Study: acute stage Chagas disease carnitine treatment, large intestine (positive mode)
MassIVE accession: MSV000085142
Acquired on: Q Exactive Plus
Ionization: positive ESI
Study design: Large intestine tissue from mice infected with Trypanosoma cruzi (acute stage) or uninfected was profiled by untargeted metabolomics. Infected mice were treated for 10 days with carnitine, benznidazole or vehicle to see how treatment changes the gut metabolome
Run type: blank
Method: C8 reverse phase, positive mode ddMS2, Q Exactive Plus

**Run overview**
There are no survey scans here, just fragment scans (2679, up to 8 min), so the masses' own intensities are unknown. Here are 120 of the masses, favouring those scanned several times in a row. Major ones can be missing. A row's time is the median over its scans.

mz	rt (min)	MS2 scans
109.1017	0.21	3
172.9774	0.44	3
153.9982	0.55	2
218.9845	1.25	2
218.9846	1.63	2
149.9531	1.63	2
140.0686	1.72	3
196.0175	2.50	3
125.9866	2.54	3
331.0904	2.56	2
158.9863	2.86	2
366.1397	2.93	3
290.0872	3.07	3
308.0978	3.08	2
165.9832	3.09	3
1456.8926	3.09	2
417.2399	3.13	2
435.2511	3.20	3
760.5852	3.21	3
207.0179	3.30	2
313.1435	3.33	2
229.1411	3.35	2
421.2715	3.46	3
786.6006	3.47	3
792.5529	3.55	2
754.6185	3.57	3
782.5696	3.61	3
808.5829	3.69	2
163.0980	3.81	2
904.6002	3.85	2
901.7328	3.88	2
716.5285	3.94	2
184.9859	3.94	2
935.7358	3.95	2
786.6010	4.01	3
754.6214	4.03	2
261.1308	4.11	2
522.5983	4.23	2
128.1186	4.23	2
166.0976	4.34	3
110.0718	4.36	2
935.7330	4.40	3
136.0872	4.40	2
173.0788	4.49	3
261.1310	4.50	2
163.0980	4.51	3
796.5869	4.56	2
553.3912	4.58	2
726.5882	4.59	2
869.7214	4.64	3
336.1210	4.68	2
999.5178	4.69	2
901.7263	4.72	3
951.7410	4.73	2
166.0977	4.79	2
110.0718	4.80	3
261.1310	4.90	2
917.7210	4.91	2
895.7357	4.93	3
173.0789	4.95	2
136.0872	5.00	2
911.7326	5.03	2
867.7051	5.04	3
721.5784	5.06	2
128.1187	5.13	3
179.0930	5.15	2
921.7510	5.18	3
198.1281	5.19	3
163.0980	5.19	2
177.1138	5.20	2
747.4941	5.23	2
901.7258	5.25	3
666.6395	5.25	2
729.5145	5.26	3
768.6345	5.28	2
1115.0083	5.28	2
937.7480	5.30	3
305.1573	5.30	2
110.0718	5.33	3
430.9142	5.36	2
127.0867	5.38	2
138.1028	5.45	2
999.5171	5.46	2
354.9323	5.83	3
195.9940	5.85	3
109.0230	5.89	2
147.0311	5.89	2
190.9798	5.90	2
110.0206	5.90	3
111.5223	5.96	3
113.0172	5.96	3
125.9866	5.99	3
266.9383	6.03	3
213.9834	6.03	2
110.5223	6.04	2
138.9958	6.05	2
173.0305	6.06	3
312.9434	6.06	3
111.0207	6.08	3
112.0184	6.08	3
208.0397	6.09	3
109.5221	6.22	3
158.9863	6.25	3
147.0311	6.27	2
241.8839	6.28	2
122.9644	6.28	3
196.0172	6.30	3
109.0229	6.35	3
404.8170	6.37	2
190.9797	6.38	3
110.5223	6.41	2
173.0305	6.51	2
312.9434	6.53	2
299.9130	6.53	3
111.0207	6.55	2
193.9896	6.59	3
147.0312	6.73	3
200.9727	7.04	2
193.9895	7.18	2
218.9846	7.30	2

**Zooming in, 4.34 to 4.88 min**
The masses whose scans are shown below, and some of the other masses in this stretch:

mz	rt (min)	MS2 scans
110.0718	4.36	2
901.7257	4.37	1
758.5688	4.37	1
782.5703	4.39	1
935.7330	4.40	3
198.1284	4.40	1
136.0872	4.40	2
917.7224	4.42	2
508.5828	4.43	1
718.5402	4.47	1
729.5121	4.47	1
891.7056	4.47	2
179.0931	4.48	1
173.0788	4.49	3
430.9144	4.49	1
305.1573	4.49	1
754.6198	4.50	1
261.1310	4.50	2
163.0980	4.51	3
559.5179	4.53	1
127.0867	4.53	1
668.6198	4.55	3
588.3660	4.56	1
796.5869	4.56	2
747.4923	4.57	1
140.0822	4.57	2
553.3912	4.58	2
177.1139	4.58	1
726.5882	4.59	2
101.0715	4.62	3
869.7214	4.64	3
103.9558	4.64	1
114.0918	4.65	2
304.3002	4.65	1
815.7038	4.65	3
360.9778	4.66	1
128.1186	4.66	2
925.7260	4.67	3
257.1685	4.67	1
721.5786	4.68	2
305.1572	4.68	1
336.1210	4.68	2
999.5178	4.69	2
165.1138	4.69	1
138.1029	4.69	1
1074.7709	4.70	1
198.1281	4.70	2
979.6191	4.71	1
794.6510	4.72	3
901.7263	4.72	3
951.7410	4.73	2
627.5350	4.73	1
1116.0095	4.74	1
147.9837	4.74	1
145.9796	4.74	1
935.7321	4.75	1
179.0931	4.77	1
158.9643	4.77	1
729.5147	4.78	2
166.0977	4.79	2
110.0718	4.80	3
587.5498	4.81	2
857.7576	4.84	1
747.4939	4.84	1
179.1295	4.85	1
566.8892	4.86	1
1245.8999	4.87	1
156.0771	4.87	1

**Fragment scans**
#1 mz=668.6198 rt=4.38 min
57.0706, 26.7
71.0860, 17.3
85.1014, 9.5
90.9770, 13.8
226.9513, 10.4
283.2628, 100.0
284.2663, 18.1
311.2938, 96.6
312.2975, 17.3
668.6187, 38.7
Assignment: Tentative composition C41H82NO5+.
Annotated peaks:
  57.0706 C4H9+
  71.0860 C5H11+
  85.1014 C6H13+
  283.2628 C18H35O2+
  311.2938 C20H39O2+
  668.6187 C41H82NO5+ (precursor)

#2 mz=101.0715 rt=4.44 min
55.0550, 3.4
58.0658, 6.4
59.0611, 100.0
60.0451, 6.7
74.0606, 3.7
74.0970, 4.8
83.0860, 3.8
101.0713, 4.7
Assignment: C4H9N2O+; most likely C4H8N2O as [M+H]+. No structure assigned. (p = 0.91). Likely class: Carboxylic acids and derivatives.
Annotated peaks:
  58.0658 C3H8N+
  59.0611 C2H7N2+
  60.0451 C2H6NO+
  101.0713 C4H9N2O+ (precursor)
Structure candidates for C4H8N2O [M+H]+, most likely first:
  0.20 CC(=O)N(C)C=N (in silico)
  0.80 something else

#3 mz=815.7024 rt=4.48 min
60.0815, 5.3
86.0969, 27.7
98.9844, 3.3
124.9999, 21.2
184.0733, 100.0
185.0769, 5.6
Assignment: sphingomyelin; SM 42:1;O2; C47H95N2O6P; [M+H]+. Sum composition; the individual chains are not resolved.
Annotated peaks:
  60.0815 C3H10N+
  86.0969 C5H12N+
  124.9999 C2H6O4P+
  184.0733 C5H15NO4P+

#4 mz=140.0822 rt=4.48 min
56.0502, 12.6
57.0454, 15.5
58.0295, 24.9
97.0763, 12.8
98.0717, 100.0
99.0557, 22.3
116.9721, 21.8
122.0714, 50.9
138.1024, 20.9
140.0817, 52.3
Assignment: C6H10N3O+; most likely C6H9N3O as [M+H]+. No structure assigned. (p = 0.86).
Annotated peaks:
  56.0502 C3H6N+
  57.0454 C2H5N2+
  58.0295 C2H4NO+
  97.0763 C5H9N2+
  98.0717 C4H8N3+
  99.0557 C4H7N2O+
  122.0714 C6H8N3+
  140.0817 C6H10N3O+ (precursor)

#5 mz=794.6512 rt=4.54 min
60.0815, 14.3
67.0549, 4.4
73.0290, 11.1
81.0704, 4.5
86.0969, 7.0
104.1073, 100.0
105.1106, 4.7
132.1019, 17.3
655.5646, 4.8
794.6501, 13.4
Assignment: Small ions: 132.1019 C6H14NO2+, 104.1073 C5H14NO+, 86.0969 C5H12N+, 73.0290 C3H5O2+, 60.0815 C3H10N+. Often a marker: 104.1073 (choline); isomers are possible. No confident formula. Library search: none.

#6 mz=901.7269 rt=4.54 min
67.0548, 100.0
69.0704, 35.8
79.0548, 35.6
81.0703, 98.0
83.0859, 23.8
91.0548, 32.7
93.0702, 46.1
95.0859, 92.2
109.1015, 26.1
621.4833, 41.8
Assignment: Tentative composition C57H98NaO6+.
Annotated peaks:
  67.0548 C5H7+
  69.0704 C5H9+
  79.0548 C6H7+
  81.0703 C6H9+
  83.0859 C6H11+
  91.0548 C7H7+
  93.0702 C7H9+
  95.0859 C7H11+
  109.1015 C8H13+

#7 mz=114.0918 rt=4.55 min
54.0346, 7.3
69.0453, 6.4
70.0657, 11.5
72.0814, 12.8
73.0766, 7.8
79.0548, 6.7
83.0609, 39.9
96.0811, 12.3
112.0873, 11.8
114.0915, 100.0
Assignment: C6H12NO+; most likely C6H11NO as [M+H]+. No structure assigned. (p = 0.74).
Annotated peaks:
  54.0346 C3H4N+
  70.0657 C4H8N+
  72.0814 C4H10N+
  79.0548 C6H7+
  96.0811 C6H10N+
  114.0915 C6H12NO+ (precursor)
Structure candidates for C6H11NO [M+H]+, most likely first:
  0.07 Caprolactam, OC1=NCCCCC1
  0.04 3-iminohexan-2-one, CCCC(=N)C(C)=O
  0.89 something else

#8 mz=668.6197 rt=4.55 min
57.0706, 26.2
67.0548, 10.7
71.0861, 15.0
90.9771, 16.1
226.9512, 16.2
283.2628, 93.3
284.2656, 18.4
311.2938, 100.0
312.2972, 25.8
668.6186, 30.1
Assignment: Tentative composition C41H82NO5+.
Annotated peaks:
  57.0706 C4H9+
  67.0548 C5H7+
  71.0861 C5H11+
  283.2628 C18H35O2+
  311.2938 C20H39O2+
  668.6186 C41H82NO5+ (precursor)

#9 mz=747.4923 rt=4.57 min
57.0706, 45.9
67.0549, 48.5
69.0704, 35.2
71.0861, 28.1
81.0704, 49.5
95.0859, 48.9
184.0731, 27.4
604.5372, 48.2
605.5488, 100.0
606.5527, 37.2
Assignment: Tentative composition C41H73NaO8P+. The call may need more than this one scan. (p = 0.71).
Annotated peaks:
  57.0706 C4H9+
  67.0549 C5H7+
  69.0704 C5H9+
  71.0861 C5H11+
  81.0704 C6H9+
  95.0859 C7H11+

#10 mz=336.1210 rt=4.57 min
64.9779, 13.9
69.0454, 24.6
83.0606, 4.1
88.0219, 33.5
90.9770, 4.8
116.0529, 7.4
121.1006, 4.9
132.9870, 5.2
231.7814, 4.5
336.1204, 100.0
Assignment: Small ions: 83.0606 C4H7N2+, 69.0454 C3H5N2+. No confident formula. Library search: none.

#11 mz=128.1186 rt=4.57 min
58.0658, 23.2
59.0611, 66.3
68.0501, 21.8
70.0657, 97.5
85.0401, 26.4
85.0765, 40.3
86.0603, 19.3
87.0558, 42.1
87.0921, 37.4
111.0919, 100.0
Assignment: The ion is C6H14N3+. (p = 0.99).
Annotated peaks:
  58.0658 C3H8N+
  59.0611 C2H7N2+
  68.0501 C4H6N+
  70.0657 C4H8N+
  85.0765 C4H9N2+
  87.0921 C4H11N2+
  111.0919 C6H11N2+

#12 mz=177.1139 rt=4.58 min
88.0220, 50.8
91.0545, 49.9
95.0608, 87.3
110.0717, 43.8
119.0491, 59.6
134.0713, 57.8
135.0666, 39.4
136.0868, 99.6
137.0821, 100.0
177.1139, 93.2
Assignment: Tentative composition C9H13N4+. (p = 0.69).
Annotated peaks:
  91.0545 C7H7+
  95.0608 C5H7N2+
  110.0717 C5H8N3+
  134.0713 C7H8N3+
  135.0666 C6H7N4+
  136.0868 C7H10N3+
  137.0821 C6H9N4+
  177.1139 C9H13N4+ (precursor)

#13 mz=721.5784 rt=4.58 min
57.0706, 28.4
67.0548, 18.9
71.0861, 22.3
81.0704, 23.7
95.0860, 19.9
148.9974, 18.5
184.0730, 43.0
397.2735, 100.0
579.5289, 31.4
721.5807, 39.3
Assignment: Small ions: 95.0860 C7H11+, 81.0704 C6H9+, 71.0861 C5H11+, 67.0548 C5H7+, 57.0706 C4H9+. No confident formula. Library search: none.

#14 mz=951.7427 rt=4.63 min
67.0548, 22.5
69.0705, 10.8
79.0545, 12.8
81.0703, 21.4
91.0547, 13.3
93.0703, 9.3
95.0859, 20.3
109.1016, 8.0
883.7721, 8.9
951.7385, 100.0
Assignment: Tentative composition C61H100NaO6+.
Annotated peaks:
  67.0548 C5H7+
  69.0705 C5H9+
  79.0545 C6H7+
  81.0703 C6H9+
  91.0547 C7H7+
  93.0703 C7H9+
  95.0859 C7H11+
  109.1016 C8H13+
  951.7385 C61H100NaO6+ (precursor)

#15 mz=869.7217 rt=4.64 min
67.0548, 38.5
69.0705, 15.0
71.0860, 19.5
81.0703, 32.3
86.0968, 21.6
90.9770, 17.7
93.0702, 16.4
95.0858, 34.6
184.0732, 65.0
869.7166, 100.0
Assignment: Small ions: 95.0858 C7H11+, 93.0702 C7H9+, 86.0968 C5H12N+, 81.0703 C6H9+, 71.0860 C5H11+, 69.0705 C5H9+, 67.0548 C5H7+. No confident formula. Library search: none.

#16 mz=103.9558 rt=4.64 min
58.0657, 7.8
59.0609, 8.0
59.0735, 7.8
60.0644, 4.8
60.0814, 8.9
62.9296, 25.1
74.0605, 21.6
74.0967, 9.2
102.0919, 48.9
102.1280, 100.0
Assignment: No confident formula. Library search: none.

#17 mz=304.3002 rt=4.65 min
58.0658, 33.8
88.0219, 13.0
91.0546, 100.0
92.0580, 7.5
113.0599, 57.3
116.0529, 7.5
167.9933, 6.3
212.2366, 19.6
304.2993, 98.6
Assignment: [M]+ of C21H38N: Benzododecinium, CCCCCCCCCCCC[N+](C)(C)Cc1ccccc1, or an isomer much like it. (p = 0.90). Likely class: Benzene and substituted derivatives. This scan alone may not settle the call.
Annotated peaks:
  58.0658 C3H8N+
  91.0546 C7H7+
  304.2993 C21H38N+ (precursor)

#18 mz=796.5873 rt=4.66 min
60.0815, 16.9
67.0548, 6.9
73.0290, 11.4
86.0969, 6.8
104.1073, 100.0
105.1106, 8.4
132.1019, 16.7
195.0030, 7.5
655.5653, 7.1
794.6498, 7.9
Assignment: A weak lead: PE 40:4, C45H82NO8P, [M+H]+. (p = 0.50).
Annotated peaks:
  60.0815 C3H10N+
  67.0548 C5H7+
  73.0290 C3H5O2+
  86.0969 C5H12N+
  104.1073 C5H14NO+
  132.1019 C6H14NO2+
  655.5653 C43H75O4+

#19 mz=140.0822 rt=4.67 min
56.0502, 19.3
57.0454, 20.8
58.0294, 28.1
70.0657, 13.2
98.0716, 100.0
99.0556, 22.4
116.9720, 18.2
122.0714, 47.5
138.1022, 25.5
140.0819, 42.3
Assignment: C6H10N3O+; most likely C6H9N3O as [M+H]+. No structure assigned. (p = 0.86).
Annotated peaks:
  56.0502 C3H6N+
  57.0454 C2H5N2+
  58.0294 C2H4NO+
  70.0657 C4H8N+
  98.0716 C4H8N3+
  99.0556 C4H7N2O+
  122.0714 C6H8N3+
  140.0819 C6H10N3O+ (precursor)

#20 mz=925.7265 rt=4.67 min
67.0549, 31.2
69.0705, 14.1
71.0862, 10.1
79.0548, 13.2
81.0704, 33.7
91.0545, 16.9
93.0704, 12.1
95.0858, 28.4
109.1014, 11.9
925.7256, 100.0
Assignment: Tentative composition C59H98NaO6+.
Annotated peaks:
  67.0549 C5H7+
  69.0705 C5H9+
  71.0862 C5H11+
  79.0548 C6H7+
  81.0704 C6H9+
  91.0545 C7H7+
  93.0704 C7H9+
  95.0858 C7H11+
  109.1014 C8H13+
  925.7256 C59H98NaO6+ (precursor)

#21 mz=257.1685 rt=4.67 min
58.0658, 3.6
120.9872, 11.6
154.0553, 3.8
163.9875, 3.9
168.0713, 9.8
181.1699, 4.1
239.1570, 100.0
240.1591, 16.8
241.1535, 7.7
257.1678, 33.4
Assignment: Tentative composition C13H25N2OS+.

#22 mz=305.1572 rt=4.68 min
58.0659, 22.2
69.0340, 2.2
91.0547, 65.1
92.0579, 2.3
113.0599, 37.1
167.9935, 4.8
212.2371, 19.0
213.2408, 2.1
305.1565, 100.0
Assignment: Small ions: 113.0599 C6H9O2+, 91.0547 C7H7+, 58.0659 C3H8N+. Often a marker: 91.0547 (benzyl or tropylium); isomers are possible. No confident formula. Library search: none.

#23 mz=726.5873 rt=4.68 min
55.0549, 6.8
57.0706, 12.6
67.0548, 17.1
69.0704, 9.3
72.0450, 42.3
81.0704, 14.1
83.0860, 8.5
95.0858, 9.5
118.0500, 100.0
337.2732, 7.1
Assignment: Formula candidates: C42H80NO8+ 0.79. If right, neutral C42H79NO8, [M+H]+. Under C42H80NO8+: peaks explained: 337.2732 C21H37O3+, 118.0500 C4H8NO3+, 95.0858 C7H11+, 83.0860 C6H11+, 81.0704 C6H9+, 72.0450 C3H6NO+, 69.0704 C5H9+, 67.0548 C5H7+, 57.0706 C4H9+, 55.0549 C4H7+. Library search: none.

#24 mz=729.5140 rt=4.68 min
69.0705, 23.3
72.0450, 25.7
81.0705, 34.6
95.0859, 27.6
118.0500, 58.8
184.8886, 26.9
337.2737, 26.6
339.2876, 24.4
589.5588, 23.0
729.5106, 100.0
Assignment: Small ions: 118.0500 C4H8NO3+, 95.0859 C7H11+, 81.0705 C6H9+, 72.0450 C3H6NO+, 69.0705 C5H9+. No confident formula. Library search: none.

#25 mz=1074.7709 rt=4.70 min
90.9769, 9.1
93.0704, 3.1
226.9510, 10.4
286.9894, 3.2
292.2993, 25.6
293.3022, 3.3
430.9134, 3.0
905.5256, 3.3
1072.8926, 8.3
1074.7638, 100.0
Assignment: Small ions: 93.0704 C7H9+. No confident formula. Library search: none.

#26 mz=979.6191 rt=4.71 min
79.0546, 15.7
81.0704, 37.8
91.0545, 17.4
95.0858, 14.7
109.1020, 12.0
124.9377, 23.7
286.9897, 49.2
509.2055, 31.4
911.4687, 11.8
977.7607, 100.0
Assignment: Small ions: 109.1020 C8H13+, 95.0858 C7H11+, 91.0545 C7H7+, 81.0704 C6H9+, 79.0546 C6H7+. Often a marker: 91.0545 (benzyl or tropylium); isomers are possible. No confident formula. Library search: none.

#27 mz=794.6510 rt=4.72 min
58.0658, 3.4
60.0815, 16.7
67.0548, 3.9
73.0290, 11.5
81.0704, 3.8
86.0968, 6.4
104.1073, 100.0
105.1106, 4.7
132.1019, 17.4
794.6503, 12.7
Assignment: Tentative composition C47H88NO8+. (p = 0.67).
Annotated peaks:
  60.0815 C3H10N+
  73.0290 C3H5O2+
  86.0968 C5H12N+
  104.1073 C5H14NO+
  132.1019 C6H14NO2+
  794.6503 C47H88NO8+ (precursor)

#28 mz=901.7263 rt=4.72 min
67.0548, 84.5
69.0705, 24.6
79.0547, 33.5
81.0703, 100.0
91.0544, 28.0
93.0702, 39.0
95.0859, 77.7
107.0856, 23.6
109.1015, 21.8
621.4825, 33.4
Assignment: Tentative composition C57H98NaO6+.
Annotated peaks:
  67.0548 C5H7+
  69.0705 C5H9+
  79.0547 C6H7+
  81.0703 C6H9+
  91.0544 C7H7+
  93.0702 C7H9+
  95.0859 C7H11+
  107.0856 C8H11+
  109.1015 C8H13+

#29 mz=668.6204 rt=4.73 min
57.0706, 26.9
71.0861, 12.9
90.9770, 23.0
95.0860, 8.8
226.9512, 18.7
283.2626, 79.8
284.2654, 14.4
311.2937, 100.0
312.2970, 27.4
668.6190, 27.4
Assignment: The ion is C41H82NO5+.

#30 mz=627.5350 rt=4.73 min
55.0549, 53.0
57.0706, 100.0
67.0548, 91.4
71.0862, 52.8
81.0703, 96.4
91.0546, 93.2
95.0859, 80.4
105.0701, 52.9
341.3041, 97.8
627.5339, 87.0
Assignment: Tentative composition C41H71O4+. (p = 0.51).
Annotated peaks:
  55.0549 C4H7+
  57.0706 C4H9+
  67.0548 C5H7+
  71.0862 C5H11+
  81.0703 C6H9+
  91.0546 C7H7+
  95.0859 C7H11+
  105.0701 C8H9+
  627.5339 C41H71O4+ (precursor)

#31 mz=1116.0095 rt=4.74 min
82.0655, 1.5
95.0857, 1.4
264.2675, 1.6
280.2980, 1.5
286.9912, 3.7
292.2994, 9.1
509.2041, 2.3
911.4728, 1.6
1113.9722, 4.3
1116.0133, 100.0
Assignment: Small ions: 95.0857 C7H11+, 82.0655 C5H8N+. No confident formula. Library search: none.

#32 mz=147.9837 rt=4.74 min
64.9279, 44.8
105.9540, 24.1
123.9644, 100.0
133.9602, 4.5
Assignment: Reads as inorganic or metal-containing ion. (p = 0.80)

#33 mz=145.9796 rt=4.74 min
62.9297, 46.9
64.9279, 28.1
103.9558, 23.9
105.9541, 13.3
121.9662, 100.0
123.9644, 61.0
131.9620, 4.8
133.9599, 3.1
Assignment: Reads as inorganic or metal-containing ion. (p = 0.80)

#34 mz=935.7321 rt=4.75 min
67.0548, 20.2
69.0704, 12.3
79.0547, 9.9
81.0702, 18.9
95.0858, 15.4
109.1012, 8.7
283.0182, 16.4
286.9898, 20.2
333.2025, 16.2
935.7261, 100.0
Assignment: Small ions: 109.1012 C8H13+, 95.0858 C7H11+, 81.0702 C6H9+, 79.0547 C6H7+, 69.0704 C5H9+, 67.0548 C5H7+. No confident formula. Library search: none.

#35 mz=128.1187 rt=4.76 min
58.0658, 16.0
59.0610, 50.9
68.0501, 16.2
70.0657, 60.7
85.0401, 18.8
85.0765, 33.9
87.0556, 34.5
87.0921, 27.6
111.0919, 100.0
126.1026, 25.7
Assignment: C6H14N3+; most likely C6H13N3 as [M+H]+. No structure assigned. (p = 0.77).
Annotated peaks:
  58.0658 C3H8N+
  59.0610 C2H7N2+
  68.0501 C4H6N+
  70.0657 C4H8N+
  85.0765 C4H9N2+
  87.0921 C4H11N2+
  111.0919 C6H11N2+

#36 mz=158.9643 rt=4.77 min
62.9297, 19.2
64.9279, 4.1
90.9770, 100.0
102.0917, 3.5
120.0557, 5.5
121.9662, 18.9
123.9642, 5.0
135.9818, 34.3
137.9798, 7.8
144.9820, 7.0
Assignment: Reads as salt cluster ion. (p = 0.80)

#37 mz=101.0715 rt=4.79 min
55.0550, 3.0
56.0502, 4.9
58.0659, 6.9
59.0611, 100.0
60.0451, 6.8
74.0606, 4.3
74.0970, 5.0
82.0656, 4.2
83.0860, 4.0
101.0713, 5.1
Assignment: C4H9N2O+; most likely C4H8N2O as [M+H]+. No structure assigned. (p = 0.91). Likely class: Carboxylic acids and derivatives.
Annotated peaks:
  56.0502 C3H6N+
  58.0659 C3H8N+
  59.0611 C2H7N2+
  60.0451 C2H6NO+
  74.0606 C3H8NO+
  101.0713 C4H9N2O+ (precursor)
Structure candidates for C4H8N2O [M+H]+, most likely first:
  0.20 CC(=O)N(C)C=N (in silico)
  0.80 something else

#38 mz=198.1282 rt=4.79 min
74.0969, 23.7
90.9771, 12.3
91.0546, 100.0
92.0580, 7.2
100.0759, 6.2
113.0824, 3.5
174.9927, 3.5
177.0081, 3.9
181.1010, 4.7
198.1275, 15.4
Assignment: The ion is C14H16N+. (p = 1.00). Likely class: Benzene and substituted derivatives.
Annotated peaks:
  91.0546 C7H7+
  181.1010 C14H13+
  198.1275 C14H16N+ (precursor)

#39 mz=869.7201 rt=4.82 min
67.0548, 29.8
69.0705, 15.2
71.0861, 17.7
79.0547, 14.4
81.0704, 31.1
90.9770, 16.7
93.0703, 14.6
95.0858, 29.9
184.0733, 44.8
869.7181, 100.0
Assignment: Small ions: 95.0858 C7H11+, 93.0703 C7H9+, 81.0704 C6H9+, 79.0547 C6H7+, 71.0861 C5H11+, 69.0705 C5H9+, 67.0548 C5H7+. No confident formula. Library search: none.

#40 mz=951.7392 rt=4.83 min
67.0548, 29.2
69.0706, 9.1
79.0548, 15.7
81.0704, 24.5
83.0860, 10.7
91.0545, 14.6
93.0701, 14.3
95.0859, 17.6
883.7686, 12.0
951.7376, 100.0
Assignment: Tentative composition C61H100NaO6+.
Annotated peaks:
  67.0548 C5H7+
  69.0706 C5H9+
  79.0548 C6H7+
  81.0704 C6H9+
  83.0860 C6H11+
  91.0545 C7H7+
  93.0701 C7H9+
  95.0859 C7H11+
  951.7376 C61H100NaO6+ (precursor)

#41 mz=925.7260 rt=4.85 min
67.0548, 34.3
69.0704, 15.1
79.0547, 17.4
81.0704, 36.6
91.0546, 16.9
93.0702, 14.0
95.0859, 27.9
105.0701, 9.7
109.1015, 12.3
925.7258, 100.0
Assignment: Tentative composition C59H98NaO6+.
Annotated peaks:
  67.0548 C5H7+
  69.0704 C5H9+
  79.0547 C6H7+
  81.0704 C6H9+
  91.0546 C7H7+
  93.0702 C7H9+
  95.0859 C7H11+
  105.0701 C8H9+
  109.1015 C8H13+
  925.7258 C59H98NaO6+ (precursor)

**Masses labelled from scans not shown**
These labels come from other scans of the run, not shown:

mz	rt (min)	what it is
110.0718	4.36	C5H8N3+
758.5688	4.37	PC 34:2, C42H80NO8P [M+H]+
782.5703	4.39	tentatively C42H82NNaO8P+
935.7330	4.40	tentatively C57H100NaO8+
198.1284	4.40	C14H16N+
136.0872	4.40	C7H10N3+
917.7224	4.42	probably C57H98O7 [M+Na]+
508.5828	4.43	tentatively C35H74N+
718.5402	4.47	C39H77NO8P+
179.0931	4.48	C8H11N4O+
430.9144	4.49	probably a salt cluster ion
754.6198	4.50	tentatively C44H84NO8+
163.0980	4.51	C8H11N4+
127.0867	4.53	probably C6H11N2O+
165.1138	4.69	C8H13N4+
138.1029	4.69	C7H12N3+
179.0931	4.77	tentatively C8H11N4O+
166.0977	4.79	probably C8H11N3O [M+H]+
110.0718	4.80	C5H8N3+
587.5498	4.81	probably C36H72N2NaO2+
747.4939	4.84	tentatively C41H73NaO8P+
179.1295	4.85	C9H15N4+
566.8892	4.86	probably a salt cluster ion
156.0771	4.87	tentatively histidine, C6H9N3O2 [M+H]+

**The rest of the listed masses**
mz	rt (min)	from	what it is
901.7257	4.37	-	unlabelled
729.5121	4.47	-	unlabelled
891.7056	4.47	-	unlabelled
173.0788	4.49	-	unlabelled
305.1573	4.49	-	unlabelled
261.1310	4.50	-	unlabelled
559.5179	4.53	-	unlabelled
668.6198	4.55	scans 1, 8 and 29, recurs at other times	tentatively C41H82NO5+ (perhaps background, or a peak's tail)
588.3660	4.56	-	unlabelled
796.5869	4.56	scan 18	tentatively PE 40:4, C45H82NO8P [M+H]+
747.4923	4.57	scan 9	tentatively C41H73NaO8P+
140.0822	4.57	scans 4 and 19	probably C6H9N3O [M+H]+
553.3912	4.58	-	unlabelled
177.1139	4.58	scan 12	tentatively C9H13N4+
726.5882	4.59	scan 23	unlabelled
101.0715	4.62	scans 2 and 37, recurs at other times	probably C4H8N2O [M+H]+ (perhaps background, or a peak's tail)
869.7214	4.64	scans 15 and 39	unlabelled
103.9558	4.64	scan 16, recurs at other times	unlabelled (perhaps background, or a peak's tail)
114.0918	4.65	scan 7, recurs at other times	probably C6H11NO [M+H]+ (perhaps background, or a peak's tail)
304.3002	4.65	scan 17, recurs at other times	likely Benzododecinium or an isomer, C21H38N [M]+, usually a lab contaminant (perhaps background, or a peak's tail)
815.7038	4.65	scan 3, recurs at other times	SM 42:1;O2, C47H95N2O6P [M+H]+ (perhaps background, or a peak's tail)
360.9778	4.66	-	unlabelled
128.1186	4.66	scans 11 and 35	probably C6H13N3 [M+H]+
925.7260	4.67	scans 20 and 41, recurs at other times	tentatively C59H98NaO6+ (perhaps background, or a peak's tail)
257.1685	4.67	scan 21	tentatively C13H25N2OS+
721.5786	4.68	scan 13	unlabelled
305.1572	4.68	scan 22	unlabelled
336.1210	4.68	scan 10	unlabelled
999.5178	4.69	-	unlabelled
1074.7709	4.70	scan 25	unlabelled
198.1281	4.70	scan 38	C14H16N+
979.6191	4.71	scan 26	unlabelled
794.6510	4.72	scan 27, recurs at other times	tentatively C47H88NO8+ (perhaps background, or a peak's tail)
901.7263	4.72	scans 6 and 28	tentatively C57H98NaO6+
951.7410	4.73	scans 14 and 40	tentatively C61H100NaO6+
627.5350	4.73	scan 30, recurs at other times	tentatively C41H71O4+ (perhaps background, or a peak's tail)
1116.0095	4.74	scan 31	unlabelled
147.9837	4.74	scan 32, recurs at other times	probably an inorganic or metal-containing ion (perhaps background, or a peak's tail)
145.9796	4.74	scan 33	probably an inorganic or metal-containing ion
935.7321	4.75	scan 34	unlabelled
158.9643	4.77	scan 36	probably a salt cluster ion
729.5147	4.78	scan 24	unlabelled
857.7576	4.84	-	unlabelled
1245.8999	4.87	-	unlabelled